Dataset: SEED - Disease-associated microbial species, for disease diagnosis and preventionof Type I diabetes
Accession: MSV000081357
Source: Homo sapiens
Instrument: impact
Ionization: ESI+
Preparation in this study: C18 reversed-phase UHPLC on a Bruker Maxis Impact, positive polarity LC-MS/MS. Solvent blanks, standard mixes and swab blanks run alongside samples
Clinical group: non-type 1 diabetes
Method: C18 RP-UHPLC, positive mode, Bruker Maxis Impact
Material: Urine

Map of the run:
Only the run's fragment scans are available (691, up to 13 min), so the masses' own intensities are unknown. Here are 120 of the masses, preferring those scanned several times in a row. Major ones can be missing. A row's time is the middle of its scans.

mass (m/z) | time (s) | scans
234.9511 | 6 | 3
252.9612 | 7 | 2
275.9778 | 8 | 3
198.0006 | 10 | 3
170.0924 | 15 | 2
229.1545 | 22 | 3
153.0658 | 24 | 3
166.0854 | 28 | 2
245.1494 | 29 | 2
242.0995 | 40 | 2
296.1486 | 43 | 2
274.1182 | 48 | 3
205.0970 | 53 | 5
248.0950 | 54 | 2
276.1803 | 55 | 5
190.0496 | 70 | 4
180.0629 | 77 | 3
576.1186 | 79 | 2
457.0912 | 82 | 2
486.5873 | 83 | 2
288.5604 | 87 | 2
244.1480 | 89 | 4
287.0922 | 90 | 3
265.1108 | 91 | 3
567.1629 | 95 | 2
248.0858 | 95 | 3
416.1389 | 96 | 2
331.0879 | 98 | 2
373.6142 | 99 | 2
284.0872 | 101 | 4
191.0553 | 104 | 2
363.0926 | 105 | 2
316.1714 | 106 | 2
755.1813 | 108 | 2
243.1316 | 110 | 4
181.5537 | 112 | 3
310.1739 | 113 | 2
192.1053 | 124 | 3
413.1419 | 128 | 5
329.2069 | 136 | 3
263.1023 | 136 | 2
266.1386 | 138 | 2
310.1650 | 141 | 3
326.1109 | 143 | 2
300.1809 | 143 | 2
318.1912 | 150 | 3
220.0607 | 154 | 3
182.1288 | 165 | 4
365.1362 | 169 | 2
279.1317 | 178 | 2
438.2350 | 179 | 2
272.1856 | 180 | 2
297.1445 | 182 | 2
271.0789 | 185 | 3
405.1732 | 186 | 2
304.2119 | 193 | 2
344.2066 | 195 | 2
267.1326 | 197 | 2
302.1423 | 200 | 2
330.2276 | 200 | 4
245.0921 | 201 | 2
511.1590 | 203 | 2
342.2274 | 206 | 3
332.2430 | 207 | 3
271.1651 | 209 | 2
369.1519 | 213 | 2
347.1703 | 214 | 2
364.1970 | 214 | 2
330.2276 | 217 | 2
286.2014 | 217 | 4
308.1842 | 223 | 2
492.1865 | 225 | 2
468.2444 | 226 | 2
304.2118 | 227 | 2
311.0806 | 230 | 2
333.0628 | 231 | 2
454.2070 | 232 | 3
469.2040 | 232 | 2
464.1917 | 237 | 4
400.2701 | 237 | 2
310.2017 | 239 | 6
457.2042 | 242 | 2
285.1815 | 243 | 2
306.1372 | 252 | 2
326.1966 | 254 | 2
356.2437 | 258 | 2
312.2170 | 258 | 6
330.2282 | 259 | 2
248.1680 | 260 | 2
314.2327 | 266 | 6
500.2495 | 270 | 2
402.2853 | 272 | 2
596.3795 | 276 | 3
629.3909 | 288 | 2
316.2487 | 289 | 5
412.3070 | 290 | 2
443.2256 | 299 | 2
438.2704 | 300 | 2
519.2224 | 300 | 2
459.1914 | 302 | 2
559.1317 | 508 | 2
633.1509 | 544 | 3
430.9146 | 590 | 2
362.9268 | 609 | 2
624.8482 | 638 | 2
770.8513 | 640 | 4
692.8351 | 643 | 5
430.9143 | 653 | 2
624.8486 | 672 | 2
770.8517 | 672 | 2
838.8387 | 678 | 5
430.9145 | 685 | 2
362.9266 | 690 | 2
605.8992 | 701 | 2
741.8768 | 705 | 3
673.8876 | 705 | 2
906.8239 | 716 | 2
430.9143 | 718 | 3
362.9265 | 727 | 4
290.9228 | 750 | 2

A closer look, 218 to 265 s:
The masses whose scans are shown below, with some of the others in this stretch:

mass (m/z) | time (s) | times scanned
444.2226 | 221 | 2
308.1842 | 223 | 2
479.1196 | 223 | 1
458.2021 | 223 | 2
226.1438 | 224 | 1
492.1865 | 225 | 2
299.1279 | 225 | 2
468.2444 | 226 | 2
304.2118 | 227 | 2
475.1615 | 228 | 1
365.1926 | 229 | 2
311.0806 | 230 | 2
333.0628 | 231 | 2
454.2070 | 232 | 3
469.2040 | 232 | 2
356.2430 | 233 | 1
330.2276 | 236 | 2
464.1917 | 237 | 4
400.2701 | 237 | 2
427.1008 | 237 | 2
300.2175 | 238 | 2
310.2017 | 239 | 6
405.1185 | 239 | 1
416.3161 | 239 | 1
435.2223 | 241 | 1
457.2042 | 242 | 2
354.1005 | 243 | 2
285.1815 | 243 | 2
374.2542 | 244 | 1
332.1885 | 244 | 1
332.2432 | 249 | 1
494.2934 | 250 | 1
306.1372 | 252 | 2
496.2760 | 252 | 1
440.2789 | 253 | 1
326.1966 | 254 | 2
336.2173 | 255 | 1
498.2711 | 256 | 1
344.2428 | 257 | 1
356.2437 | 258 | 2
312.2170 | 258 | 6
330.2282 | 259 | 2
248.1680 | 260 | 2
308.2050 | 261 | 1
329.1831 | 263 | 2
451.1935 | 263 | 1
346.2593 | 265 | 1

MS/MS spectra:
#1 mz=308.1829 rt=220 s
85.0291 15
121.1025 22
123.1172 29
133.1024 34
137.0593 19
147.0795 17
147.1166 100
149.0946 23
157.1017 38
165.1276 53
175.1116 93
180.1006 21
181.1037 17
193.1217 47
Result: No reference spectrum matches. No formula scored well. By mass alone: 165.1276 C11H17O+, 123.1172 C9H15+, 85.0291 C4H5O2+.

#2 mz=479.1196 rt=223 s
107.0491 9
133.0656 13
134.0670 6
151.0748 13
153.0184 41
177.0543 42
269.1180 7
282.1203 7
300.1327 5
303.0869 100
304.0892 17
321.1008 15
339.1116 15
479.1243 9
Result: The ion is C22H23O12+. Confidence 1.00.

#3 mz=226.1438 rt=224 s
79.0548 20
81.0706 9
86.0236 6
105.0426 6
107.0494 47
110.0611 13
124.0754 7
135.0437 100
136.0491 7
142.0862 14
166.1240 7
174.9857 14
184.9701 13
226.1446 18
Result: Fragment formulas: 142.0862 C7H12NO2+, 107.0494 C7H7O+, 79.0548 C6H7+. The ion is C12H20NO3+. Much of the strong signal is not assigned to this ion.

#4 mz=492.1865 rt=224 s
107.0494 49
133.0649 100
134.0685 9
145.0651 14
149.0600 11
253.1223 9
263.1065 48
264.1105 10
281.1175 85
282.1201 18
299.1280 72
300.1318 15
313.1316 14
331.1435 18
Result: Peaks explained: 299.1280 C18H19O4+, 281.1175 C18H17O3+, 263.1065 C18H15O2+, 145.0651 C10H9O+, 133.0649 C9H9O+, 107.0494 C7H7O+. [M+NH4]+ of C24H26O10; a weak lead is Enterolactone 3''-glucuronide, O=C1OCC(Cc2cccc(OC3OC(C(=O)O)C(O)C(O)C3O)c2)C1Cc1cccc(O)c1 or something close to it. Confidence 0.51.
Ranked candidates for C24H26O10 [M+NH4]+:
- Enterolactone 3''-glucuronide, O=C1OCC(Cc2cccc(OC3OC(C(=O)O)C(O)C(O)C3O)c2)C1Cc1cccc(O)c1: 0.26
- Enterolactone 3'-glucuronide, O=C1OCC(Cc2cccc(O)c2)C1Cc1cccc(OC2OC(C(=O)O)C(O)C(O)C2O)c1: 0.24
- other: 0.50

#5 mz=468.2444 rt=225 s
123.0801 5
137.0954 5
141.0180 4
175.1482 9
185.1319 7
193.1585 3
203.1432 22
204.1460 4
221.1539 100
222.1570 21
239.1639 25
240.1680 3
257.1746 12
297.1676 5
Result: Likely formula C20H34O11 ([M+NH4]+, ion C20H38NO11+). Confidence 0.96.

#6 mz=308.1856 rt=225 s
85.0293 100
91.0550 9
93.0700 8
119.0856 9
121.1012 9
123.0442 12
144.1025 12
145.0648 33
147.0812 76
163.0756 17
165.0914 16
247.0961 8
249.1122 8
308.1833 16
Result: Fragments: 147.0812 C10H11O+, 85.0293 C4H5O2+. Tentatively the lipid CAR 10:4 (C17H25NO4, [M+H]+). Confidence 0.51.

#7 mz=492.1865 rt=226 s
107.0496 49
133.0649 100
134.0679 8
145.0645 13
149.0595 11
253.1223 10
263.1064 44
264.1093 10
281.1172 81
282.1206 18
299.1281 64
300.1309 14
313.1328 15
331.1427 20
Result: Fragment formulas: 281.1172 C18H17O3+, 133.0649 C9H9O+. [M+NH4]+ of C24H26O10; a weak lead is Enterolactone 3''-glucuronide, O=C1OCC(Cc2cccc(OC3OC(C(=O)O)C(O)C(O)C3O)c2)C1Cc1cccc(O)c1 or something close to it. Confidence 0.51.
Ranked candidates for C24H26O10 [M+NH4]+:
- Enterolactone 3''-glucuronide, O=C1OCC(Cc2cccc(OC3OC(C(=O)O)C(O)C(O)C3O)c2)C1Cc1cccc(O)c1: 0.26
- Enterolactone 3'-glucuronide, O=C1OCC(Cc2cccc(O)c2)C1Cc1cccc(OC2OC(C(=O)O)C(O)C(O)C2O)c1: 0.24
- other: 0.50

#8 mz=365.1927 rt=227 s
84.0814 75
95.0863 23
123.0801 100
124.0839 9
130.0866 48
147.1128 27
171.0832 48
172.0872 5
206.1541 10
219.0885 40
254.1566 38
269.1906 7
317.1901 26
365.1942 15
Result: Likely formula C16H32N2O3S2 ([M+H]+, ion C16H33N2O3S2+). Confidence 0.76.
Ranked candidates for C16H32N2O3S2 [M+H]+:
- CSCCC(CCCCC(=O)NCCCCC(N)C(=O)O)SC (in silico): 0.18
- other: 0.82

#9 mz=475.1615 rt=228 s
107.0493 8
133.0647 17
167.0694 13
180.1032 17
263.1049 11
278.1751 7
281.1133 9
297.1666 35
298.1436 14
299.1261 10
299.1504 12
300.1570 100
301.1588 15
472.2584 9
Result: Best ion formula, uncertain: C24H27O10+. A better scan would help confirm this.

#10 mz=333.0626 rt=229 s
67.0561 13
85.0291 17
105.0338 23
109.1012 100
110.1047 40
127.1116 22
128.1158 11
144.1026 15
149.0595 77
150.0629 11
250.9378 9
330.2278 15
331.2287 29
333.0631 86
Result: Tentatively Sulfadimethoxine, COc1cc(NS(=O)(=O)c2ccc(N)cc2)nc(OC)n1 (C12H14N4O4S, [M+Na]+). This ion alone may not settle the call. Confidence 0.55.

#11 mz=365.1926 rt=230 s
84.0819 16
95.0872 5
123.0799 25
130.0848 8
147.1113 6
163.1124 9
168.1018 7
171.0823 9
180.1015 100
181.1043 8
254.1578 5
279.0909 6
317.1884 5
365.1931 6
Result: Likely formula C16H32N2O3S2 ([M+H]+, ion C16H33N2O3S2+). A better scan would help confirm this. Confidence 0.72.
Ranked candidates for C16H32N2O3S2 [M+H]+:
- CSCCC(CCCCC(=O)NCCCCC(N)C(=O)O)SC (in silico): 0.13
- other: 0.87

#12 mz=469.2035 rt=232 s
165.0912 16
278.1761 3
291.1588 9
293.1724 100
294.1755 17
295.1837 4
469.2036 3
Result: Best ion formula, uncertain: C21H34NaO10+. Confidence 0.67.

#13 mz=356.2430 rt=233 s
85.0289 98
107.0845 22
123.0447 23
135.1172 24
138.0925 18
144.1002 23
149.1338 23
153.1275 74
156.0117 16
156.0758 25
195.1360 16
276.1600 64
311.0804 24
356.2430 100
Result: Fragment formulas: 276.1600 C16H22NO3+, 153.1275 C10H17O+, 135.1172 C10H15+, 123.0447 C7H7O2+, 85.0289 C4H5O2+. Likely formula C19H33NO5 ([M+H]+, ion C19H34NO5+). Confidence 0.76.
Ranked candidates for C19H33NO5 [M+H]+:
- CCCCCC1C(=O)CCC1CC(=O)OC(CC(=O)[O-])C[N+](C)(C)C (in silico): 0.12
- other: 0.88

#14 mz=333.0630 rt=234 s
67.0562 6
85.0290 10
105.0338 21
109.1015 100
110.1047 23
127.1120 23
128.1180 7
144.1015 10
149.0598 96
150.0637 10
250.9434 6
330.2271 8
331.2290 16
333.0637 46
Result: Likely inorganic or metal-containing ion. A better scan would help confirm this. Confidence 0.78.

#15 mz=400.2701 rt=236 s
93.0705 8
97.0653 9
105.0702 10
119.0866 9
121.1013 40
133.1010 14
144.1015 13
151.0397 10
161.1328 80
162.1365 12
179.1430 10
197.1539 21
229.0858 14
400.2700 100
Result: Fragments: 197.1539 C12H21O2+, 161.1328 C12H17+, 151.0397 C8H7O3+, 144.1015 C7H14NO2+, 133.1010 C10H13+, 121.1013 C9H13+. Tentatively the lipid CAR 14:2;O2 (C21H37NO6, [M+H]+). Confidence 0.52.

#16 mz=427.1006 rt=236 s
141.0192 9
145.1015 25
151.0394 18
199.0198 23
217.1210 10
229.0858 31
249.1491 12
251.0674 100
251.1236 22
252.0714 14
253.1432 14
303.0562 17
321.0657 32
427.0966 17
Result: Best ion formula, uncertain: C20H20NaO9+. Confidence 0.53.

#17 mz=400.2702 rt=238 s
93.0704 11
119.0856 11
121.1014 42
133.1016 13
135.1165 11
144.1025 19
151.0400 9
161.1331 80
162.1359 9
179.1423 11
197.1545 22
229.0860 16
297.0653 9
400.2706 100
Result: Fragments: 197.1545 C12H21O2+, 161.1331 C12H17+, 144.1025 C7H14NO2+, 121.1014 C9H13+. Tentatively the lipid CAR 14:2;O2 (C21H37NO6, [M+H]+). Confidence 0.51.

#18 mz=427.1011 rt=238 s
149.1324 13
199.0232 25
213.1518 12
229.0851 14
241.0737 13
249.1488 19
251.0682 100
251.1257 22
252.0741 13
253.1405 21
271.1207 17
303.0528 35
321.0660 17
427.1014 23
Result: The ion is C20H20NaO9+. This ion alone may not settle the call.

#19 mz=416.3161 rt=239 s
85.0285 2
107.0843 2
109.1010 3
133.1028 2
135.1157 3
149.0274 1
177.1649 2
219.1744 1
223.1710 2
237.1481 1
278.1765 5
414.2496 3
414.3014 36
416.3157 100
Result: Best ion formula, uncertain: C26H42NO3+.

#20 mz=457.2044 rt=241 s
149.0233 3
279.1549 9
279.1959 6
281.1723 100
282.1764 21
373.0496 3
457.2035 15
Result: Likely metal adduct ion. Confidence 0.64.

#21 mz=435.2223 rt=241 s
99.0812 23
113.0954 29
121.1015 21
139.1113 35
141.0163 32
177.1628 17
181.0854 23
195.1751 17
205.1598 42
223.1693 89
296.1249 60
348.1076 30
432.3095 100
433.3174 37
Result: Best ion formula, uncertain: C20H35O10+.

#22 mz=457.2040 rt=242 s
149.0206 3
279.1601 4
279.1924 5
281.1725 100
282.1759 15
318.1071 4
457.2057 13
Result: Likely formula C20H34O10 ([M+Na]+, ion C20H34NaO10+). This ion alone may not settle the call. Confidence 0.85.

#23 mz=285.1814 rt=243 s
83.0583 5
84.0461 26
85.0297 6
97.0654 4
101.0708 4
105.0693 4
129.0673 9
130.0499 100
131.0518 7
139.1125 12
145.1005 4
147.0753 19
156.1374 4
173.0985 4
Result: The ion is C14H25N2O4+. A better scan would help confirm this. Confidence 0.92.

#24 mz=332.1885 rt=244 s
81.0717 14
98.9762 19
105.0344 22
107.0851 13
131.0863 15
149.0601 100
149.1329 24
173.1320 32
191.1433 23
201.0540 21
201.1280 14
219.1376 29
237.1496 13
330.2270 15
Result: Best ion formula, uncertain: C16H30NO4S+. A better scan would help confirm this. Confidence 0.89.

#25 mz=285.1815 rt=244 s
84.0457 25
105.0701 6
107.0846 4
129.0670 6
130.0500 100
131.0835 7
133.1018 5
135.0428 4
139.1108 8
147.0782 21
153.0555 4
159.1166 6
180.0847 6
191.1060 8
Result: The ion is C14H25N2O4+. A better scan would help confirm this. Confidence 0.96.

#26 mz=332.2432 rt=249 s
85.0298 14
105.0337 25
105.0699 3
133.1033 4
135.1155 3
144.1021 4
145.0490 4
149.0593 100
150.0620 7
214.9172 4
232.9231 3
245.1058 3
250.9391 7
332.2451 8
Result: The ion is C17H34NO5+. A better scan would help confirm this. Confidence 0.98.

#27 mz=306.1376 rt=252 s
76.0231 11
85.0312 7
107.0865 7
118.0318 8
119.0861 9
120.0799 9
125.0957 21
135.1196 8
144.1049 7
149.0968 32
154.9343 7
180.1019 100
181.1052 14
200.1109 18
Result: Likely formula C13H23NO5S ([M+H]+, ion C13H24NO5S+). A better scan would help confirm this. Confidence 0.78.

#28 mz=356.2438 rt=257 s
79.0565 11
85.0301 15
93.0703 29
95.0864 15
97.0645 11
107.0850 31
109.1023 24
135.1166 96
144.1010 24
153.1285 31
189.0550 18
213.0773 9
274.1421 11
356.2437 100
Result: Likely formula C19H33NO5 ([M+H]+, ion C19H34NO5+). A better scan would help confirm this. Confidence 0.72.

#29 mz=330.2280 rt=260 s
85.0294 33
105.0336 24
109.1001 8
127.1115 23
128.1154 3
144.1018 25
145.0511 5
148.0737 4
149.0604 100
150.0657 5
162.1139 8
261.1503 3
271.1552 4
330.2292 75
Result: Fragment formulas: 149.0604 C9H9O2+, 144.1018 C7H14NO2+, 85.0294 C4H5O2+. The ion is C17H32NO5+. Confidence 1.00.

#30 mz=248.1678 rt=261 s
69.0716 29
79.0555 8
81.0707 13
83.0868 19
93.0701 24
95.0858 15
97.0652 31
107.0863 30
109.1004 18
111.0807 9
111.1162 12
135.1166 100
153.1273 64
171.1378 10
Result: The ion is C12H26NO2S+. A better scan would help confirm this. Confidence 0.93.

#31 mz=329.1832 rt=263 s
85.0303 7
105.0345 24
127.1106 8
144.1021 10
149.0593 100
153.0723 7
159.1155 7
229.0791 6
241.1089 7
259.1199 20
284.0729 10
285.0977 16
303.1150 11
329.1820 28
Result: Best ion formula, uncertain: C17H26N2NaO3+. A better scan would help confirm this. Confidence 0.77.

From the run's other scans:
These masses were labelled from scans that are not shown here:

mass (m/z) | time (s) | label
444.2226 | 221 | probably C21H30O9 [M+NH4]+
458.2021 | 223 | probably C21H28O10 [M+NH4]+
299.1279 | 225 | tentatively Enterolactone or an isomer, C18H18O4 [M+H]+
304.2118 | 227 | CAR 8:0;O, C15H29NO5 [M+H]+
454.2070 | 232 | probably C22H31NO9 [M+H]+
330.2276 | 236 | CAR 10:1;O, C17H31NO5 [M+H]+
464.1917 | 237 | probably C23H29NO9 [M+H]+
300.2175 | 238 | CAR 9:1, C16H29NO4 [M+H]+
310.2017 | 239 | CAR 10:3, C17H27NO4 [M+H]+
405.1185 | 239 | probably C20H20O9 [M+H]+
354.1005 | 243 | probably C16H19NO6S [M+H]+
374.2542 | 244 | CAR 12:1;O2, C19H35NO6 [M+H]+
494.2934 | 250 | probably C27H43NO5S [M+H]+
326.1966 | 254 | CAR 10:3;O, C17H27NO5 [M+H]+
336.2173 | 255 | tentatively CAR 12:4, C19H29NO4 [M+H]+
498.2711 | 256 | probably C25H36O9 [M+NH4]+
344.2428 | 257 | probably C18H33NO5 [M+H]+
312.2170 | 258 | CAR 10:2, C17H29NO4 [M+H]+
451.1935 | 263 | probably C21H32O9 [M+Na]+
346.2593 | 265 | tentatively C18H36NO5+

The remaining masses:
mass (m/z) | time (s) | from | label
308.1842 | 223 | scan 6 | tentatively CAR 10:4, C17H25NO4 [M+H]+
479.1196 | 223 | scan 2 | C22H23O12+
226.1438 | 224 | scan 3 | probably C12H20NO3+ (the spectrum may be mixed)
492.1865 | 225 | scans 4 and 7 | tentatively Enterolactone 3''-glucuronide or an isomer, C24H26O10 [M+NH4]+
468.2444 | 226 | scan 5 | probably C20H34O11 [M+NH4]+
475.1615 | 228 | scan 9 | tentatively C24H27O10+
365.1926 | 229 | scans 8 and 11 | probably C16H32N2O3S2 [M+H]+
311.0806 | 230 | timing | probably [M+H]+ of the molecule that gives 333.0628 (tentatively Sulfadimethoxine), often an added standard
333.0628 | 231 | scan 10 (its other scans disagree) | tentatively Sulfadimethoxine, C12H14N4O4S [M+Na]+, often an added standard
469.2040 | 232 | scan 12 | tentatively C21H34NaO10+
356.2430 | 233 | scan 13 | probably C19H33NO5 [M+H]+
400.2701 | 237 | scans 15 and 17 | tentatively CAR 14:2;O2, C21H37NO6 [M+H]+
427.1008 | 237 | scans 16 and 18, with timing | probably [M+Na]+ of the molecule that gives 405.1185 (C20H20O9)
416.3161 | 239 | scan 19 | tentatively C26H42NO3+
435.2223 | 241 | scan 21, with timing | probably [M+H]+ of the molecule that gives 457.2042 (C20H34O10)
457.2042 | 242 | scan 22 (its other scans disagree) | probably C20H34O10 [M+Na]+
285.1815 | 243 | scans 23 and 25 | probably C14H25N2O4+
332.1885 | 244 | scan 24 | tentatively C16H30NO4S+
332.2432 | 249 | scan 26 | probably C17H34NO5+
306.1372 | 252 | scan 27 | probably C13H23NO5S [M+H]+
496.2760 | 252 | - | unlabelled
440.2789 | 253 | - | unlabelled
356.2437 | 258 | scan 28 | probably C19H33NO5 [M+H]+
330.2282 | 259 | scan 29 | C17H32NO5+
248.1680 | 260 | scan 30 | probably C12H26NO2S+
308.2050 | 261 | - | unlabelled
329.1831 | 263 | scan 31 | tentatively C17H26N2NaO3+

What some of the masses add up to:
- At 231 s, 2 masses probably come from one molecule, tentatively Sulfadimethoxine (C12H14N4O4S), often an added standard: 333.0628 [M+Na]+ and 311.0806 [M+H]+.
- At 239 s, 2 masses probably come from one molecule, C20H20O9: 405.1185 [M+H]+ and 427.1008 [M+Na]+.
- At 242 s, 2 masses probably come from one molecule, C20H34O10: 457.2042 [M+Na]+ and 435.2223 [M+H]+.